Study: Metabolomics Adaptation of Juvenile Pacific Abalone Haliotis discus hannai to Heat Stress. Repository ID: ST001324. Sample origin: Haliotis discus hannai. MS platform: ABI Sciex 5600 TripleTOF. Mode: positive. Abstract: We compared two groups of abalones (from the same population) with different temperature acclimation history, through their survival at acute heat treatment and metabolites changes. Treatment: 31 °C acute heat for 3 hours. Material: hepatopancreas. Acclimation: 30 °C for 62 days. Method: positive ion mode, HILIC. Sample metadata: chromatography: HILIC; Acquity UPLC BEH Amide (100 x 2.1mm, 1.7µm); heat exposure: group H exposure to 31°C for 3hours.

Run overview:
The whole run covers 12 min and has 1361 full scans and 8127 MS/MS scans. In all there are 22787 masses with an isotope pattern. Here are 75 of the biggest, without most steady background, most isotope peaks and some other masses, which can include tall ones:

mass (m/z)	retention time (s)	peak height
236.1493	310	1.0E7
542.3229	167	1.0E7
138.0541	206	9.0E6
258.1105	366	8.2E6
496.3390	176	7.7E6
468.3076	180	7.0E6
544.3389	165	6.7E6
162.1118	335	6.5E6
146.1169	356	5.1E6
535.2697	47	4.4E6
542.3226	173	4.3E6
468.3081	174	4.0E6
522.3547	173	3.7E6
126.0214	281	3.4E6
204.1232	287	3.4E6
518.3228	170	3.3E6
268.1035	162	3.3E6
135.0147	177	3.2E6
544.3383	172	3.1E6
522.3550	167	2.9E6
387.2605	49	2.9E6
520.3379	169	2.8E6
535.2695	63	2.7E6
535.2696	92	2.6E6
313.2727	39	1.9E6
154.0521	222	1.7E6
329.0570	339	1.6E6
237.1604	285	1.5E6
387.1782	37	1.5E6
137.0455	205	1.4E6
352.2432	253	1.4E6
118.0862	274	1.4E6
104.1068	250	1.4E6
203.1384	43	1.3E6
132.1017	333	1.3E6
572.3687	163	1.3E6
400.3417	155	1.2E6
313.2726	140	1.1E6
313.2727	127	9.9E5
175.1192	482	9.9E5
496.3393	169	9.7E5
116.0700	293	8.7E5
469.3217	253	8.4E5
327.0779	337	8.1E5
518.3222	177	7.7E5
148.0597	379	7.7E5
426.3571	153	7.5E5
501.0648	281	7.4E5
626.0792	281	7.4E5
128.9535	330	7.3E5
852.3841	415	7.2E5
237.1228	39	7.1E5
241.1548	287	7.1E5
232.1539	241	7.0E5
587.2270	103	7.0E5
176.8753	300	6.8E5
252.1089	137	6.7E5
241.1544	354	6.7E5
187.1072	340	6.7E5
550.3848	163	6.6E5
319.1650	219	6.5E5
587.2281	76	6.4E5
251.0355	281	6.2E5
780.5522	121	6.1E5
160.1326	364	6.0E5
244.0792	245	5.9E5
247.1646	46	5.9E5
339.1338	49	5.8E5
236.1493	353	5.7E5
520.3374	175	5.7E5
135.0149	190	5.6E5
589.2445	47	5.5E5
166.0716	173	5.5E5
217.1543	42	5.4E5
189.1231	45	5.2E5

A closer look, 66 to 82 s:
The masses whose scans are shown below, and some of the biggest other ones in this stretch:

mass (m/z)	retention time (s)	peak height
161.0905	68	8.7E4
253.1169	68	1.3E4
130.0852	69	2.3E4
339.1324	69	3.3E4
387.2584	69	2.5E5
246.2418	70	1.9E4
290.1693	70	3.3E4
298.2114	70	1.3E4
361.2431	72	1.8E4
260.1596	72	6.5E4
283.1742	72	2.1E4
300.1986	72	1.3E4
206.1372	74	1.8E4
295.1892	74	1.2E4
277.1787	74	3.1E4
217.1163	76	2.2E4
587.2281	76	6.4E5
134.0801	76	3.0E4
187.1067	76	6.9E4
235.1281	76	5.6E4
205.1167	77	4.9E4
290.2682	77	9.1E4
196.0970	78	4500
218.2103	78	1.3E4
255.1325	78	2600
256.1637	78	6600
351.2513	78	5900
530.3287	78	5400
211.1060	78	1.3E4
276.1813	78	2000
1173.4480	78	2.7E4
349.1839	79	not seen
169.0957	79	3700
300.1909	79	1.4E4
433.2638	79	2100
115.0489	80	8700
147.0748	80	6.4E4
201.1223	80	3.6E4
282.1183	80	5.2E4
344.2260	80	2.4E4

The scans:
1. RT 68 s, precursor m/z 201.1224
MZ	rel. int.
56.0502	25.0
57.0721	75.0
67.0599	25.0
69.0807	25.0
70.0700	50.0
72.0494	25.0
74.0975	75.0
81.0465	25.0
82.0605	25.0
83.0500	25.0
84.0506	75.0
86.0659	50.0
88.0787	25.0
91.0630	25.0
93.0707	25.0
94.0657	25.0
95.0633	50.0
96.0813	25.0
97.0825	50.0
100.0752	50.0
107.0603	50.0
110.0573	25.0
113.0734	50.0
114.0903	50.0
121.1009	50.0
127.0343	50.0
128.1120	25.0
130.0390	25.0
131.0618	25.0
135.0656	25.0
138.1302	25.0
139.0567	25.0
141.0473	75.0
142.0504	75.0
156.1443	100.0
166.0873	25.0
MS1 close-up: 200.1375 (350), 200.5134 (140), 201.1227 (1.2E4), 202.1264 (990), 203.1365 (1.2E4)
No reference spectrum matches. Formula: undetermined. Losses from the precursor: H2O + NH3 to 166.0873, C3H9N to 142.0504, C5H8O4 to 69.0807. Fragments with one fitting formula: 138.1302 C9H16N+, 93.0707 C7H9+, 74.0975 C4H12N+, 56.0502 C3H6N+.

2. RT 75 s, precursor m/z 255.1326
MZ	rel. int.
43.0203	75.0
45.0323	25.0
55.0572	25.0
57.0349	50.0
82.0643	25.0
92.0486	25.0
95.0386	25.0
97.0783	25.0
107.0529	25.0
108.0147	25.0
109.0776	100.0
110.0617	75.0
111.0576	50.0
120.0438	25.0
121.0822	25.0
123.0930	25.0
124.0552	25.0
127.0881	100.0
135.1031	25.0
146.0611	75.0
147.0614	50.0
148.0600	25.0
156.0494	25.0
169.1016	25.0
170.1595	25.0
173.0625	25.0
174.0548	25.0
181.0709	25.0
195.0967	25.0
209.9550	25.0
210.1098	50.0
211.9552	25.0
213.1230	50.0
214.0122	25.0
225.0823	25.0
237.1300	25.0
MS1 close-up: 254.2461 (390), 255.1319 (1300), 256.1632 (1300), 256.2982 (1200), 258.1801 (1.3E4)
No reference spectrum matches. Formula: undetermined. Losses from the precursor: C5H8O4 to 123.0930, C6H10O4 to 109.0776. Fragments with one fitting formula: 97.0783 C5H9N2+, 57.0349 C3H5O+, 45.0323 C2H5O+.

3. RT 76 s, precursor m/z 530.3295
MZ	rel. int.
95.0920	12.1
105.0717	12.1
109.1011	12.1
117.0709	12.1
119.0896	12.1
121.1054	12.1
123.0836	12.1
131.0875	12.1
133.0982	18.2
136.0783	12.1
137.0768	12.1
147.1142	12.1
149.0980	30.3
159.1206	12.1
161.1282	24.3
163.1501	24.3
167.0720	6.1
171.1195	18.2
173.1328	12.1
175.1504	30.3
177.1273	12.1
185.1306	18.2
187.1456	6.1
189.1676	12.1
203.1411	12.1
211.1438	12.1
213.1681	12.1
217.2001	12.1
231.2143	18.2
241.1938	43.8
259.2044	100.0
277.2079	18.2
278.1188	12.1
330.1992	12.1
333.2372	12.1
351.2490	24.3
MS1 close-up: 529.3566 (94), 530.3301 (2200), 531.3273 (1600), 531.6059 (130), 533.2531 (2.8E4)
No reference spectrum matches. Formula: undetermined. Fragments with one fitting formula: 163.1501 C12H19+, 131.0875 C10H11+, 117.0709 C9H9+, 105.0717 C8H9+.

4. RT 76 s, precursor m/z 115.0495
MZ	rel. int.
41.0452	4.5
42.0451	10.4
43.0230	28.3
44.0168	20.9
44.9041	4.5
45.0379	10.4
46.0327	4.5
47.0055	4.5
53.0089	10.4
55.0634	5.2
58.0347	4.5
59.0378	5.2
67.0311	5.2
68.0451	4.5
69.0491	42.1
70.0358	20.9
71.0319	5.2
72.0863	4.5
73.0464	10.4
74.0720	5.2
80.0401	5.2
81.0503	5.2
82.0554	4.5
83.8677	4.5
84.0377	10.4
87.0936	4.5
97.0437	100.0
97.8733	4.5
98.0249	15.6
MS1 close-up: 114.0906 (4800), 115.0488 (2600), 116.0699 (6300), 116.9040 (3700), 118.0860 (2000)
Best ion formula, uncertain: C4H7N2O2+. Some main peaks are unassigned, so the spectrum may be mixed.

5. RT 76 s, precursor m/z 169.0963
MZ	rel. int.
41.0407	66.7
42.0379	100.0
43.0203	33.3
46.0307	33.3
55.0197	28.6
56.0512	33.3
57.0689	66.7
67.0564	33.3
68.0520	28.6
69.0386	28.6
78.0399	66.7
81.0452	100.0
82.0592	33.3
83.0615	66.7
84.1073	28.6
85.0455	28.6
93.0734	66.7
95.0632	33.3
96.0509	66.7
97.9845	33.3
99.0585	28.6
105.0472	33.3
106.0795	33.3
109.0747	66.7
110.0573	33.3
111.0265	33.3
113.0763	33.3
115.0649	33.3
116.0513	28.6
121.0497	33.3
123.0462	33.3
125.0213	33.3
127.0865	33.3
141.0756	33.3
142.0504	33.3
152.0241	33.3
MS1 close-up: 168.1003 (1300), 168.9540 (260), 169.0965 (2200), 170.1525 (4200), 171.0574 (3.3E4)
Best ion formula, uncertain: C8H13N2O2+.

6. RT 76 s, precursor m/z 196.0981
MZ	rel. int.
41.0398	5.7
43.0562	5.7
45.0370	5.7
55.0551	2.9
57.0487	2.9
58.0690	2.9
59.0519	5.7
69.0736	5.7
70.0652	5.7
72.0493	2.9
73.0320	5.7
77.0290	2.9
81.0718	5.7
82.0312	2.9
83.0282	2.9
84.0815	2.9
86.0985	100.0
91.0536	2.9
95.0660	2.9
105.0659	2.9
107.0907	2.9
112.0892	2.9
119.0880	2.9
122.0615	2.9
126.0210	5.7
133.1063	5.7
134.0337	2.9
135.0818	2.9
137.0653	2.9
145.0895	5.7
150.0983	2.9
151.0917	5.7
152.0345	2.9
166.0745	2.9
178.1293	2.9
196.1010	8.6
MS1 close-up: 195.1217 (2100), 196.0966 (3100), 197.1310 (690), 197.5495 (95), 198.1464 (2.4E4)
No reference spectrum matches. Formula: undetermined. Fragments with one fitting formula: 86.0985 C5H12N+, 81.0718 C6H9+, 70.0652 C4H8N+, 41.0398 C3H5+. Often a marker: 86.0985 (leucine or isoleucine immonium); isomers are possible.

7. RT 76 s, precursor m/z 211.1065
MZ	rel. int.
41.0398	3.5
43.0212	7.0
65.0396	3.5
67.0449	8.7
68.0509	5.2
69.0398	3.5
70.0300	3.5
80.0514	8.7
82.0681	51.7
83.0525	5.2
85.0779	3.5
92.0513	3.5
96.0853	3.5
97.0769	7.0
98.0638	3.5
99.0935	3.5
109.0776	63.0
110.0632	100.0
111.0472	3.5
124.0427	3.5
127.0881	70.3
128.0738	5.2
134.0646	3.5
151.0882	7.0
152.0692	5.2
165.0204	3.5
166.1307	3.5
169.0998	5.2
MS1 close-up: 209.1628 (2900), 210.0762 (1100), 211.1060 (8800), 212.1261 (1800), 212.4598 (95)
Best ion formula, uncertain: C10H15N2O3+. This spectrum alone may not be enough to confirm it. Some main peaks are unassigned, so the spectrum may be mixed.

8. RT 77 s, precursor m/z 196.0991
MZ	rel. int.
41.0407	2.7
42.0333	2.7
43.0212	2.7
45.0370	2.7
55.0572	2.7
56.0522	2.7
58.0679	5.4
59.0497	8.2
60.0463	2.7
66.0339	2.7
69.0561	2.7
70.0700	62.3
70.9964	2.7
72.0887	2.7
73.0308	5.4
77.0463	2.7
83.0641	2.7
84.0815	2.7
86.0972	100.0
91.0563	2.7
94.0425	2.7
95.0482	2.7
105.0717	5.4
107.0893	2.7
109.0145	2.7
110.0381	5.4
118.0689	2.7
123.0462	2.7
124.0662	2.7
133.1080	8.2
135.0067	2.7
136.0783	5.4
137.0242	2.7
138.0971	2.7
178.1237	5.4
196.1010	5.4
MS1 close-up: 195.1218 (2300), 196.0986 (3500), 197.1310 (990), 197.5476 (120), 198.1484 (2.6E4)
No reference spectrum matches. Formula: undetermined. Fragments with one fitting formula: 86.0972 C5H12N+, 59.0497 C3H7O+. Often a marker: 86.0972 (leucine or isoleucine immonium); isomers are possible.

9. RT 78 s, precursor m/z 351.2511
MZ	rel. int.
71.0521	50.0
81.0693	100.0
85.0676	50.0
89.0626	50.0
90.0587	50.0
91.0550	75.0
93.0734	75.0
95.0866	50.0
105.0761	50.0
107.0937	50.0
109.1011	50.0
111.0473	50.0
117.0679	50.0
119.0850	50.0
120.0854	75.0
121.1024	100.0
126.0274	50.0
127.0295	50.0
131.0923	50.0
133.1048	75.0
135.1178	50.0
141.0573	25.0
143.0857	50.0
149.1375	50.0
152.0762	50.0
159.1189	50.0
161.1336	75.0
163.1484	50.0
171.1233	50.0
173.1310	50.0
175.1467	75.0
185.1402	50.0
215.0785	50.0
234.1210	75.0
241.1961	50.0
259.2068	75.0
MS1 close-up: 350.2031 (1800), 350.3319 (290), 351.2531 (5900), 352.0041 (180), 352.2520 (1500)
C21H35O4+; most likely C21H34O4 as [M+H]+. No structure assigned. Some main peaks are unassigned, so the spectrum may be mixed.

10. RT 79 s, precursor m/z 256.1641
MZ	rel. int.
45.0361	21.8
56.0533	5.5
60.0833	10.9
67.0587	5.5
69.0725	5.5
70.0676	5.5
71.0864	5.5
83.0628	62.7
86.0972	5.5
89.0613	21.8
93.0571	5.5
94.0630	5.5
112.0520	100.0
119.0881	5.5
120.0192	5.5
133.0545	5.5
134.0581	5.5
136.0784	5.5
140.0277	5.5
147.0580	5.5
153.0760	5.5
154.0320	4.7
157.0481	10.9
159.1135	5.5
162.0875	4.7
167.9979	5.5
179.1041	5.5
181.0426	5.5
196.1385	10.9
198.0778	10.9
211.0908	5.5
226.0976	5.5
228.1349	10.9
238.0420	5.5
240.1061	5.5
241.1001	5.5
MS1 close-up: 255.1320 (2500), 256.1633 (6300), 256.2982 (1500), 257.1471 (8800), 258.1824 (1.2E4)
Composition C12H22N3O3+; not identified further. This ion alone may not settle the call.
Peaks:
228.1349 C10H18N3O3+ (loss of C2H4)
162.0875 C5H12N3O3+ (loss of C7H10)
159.1135 C7H15N2O2+ (loss of C5H7NO)
136.0784 C8H10NO+
134.0581 C3H8N3O3+
119.0881 C9H11+
112.0520 C4H6N3O+
86.0972 C5H12N+
71.0864 C5H11+

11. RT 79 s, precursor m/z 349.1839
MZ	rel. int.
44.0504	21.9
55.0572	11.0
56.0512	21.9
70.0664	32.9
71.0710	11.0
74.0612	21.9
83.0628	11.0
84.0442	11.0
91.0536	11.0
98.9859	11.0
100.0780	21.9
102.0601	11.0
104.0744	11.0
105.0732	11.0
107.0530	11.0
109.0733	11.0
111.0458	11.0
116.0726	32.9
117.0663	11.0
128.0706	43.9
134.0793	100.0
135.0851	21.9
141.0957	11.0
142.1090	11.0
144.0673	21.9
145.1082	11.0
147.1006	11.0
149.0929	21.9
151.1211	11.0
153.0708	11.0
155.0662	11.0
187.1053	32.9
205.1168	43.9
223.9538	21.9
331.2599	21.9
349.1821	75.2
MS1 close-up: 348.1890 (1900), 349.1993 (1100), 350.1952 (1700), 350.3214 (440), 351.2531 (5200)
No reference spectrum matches. Formula: undetermined. Fragments with one fitting formula: 145.1082 C5H13N4O+, 116.0726 C5H10NO2+, 100.0780 C5H10NO+, 74.0612 C3H8NO+, 70.0664 C4H8N+, 56.0512 C3H6N+, 44.0504 C2H6N+. Often a marker: 70.0664 (proline immonium); isomers are possible.

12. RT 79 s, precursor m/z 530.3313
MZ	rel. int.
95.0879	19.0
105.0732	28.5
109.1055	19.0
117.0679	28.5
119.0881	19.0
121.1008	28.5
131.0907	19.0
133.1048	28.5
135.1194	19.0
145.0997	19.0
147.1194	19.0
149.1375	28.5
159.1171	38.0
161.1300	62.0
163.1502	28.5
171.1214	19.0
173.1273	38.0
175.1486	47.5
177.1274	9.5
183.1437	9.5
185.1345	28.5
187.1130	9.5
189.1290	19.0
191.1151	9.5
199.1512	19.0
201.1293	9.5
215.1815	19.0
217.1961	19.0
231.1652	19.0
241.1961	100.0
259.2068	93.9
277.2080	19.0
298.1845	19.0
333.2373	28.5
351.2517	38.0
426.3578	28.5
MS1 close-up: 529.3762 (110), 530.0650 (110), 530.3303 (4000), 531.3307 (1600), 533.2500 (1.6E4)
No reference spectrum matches. Formula: undetermined. Fragments with one fitting formula: 163.1502 C12H19+, 135.1194 C10H15+.

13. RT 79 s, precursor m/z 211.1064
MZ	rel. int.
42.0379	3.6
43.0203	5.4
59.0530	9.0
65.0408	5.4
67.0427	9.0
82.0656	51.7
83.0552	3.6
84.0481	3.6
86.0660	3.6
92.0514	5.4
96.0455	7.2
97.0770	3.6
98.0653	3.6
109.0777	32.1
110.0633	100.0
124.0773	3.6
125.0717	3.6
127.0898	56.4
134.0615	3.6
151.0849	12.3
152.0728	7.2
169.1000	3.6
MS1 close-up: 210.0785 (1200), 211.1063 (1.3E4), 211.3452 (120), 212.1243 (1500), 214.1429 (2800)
Best ion formula, uncertain: C10H15N2O3+. This spectrum alone may not be enough to confirm it. Some main peaks are unassigned, so the spectrum may be mixed.

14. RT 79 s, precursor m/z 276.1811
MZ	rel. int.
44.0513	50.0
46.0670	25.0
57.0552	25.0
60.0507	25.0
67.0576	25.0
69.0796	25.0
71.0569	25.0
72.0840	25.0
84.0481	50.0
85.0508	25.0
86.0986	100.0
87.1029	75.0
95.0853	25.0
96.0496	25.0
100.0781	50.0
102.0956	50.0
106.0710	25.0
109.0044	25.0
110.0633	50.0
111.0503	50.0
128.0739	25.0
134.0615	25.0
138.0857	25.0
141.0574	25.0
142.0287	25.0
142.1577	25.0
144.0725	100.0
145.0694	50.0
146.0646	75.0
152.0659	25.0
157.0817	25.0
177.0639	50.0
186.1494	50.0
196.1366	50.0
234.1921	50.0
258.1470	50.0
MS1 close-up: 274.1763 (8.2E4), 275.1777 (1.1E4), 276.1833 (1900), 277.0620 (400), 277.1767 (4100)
Best ion formula, uncertain: C12H24N3O4+. What was isolated is the M+2 isotope of that ion.

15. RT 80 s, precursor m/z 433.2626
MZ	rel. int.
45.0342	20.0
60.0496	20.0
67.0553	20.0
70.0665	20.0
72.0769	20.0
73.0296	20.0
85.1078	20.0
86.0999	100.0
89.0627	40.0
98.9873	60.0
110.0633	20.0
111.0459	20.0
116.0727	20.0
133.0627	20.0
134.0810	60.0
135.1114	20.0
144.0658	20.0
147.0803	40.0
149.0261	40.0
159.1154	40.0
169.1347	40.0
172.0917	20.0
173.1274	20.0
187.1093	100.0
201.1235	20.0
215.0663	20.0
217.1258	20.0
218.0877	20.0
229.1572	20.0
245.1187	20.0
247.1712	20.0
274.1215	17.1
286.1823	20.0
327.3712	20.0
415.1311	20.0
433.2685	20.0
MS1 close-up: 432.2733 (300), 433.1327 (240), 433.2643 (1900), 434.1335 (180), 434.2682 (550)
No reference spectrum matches. Formula: undetermined. Fragments with one fitting formula: 134.0810 C5H12NO3+, 116.0727 C5H10NO2+, 73.0296 C3H5O2+, 70.0665 C4H8N+, 67.0553 C5H7+, 45.0342 C2H5O+. Often a marker: 70.0665 (proline immonium); isomers are possible.

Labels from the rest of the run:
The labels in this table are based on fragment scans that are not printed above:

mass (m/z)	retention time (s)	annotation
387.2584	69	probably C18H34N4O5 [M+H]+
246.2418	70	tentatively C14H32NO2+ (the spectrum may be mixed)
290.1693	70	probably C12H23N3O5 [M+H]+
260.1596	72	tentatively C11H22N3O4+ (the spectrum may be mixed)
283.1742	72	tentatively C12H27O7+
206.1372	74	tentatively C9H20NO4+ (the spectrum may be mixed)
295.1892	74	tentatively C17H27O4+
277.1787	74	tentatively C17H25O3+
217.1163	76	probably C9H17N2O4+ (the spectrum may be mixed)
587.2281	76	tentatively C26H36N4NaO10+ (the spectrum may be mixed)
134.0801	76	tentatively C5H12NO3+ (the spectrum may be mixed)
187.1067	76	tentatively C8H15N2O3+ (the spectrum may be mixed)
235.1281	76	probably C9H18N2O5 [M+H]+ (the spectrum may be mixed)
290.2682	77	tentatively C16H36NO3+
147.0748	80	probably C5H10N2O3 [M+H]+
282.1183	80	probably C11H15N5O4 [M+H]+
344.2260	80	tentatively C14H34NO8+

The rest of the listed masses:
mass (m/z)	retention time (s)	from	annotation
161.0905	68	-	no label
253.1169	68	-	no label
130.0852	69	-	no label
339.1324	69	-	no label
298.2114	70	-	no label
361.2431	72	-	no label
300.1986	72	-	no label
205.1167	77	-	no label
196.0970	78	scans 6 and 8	no label
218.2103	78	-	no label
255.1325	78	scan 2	no label
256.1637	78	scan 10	probably C12H22N3O3+
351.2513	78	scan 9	probably C21H34O4 [M+H]+ (the spectrum may be mixed)
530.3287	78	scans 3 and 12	no label
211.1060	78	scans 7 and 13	tentatively C10H15N2O3+ (the spectrum may be mixed)
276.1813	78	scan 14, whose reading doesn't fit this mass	no label
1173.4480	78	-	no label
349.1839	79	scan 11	no label
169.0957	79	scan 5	tentatively C8H13N2O2+
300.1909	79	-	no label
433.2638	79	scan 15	no label
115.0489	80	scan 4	tentatively C4H7N2O2+ (the spectrum may be mixed)
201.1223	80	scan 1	no label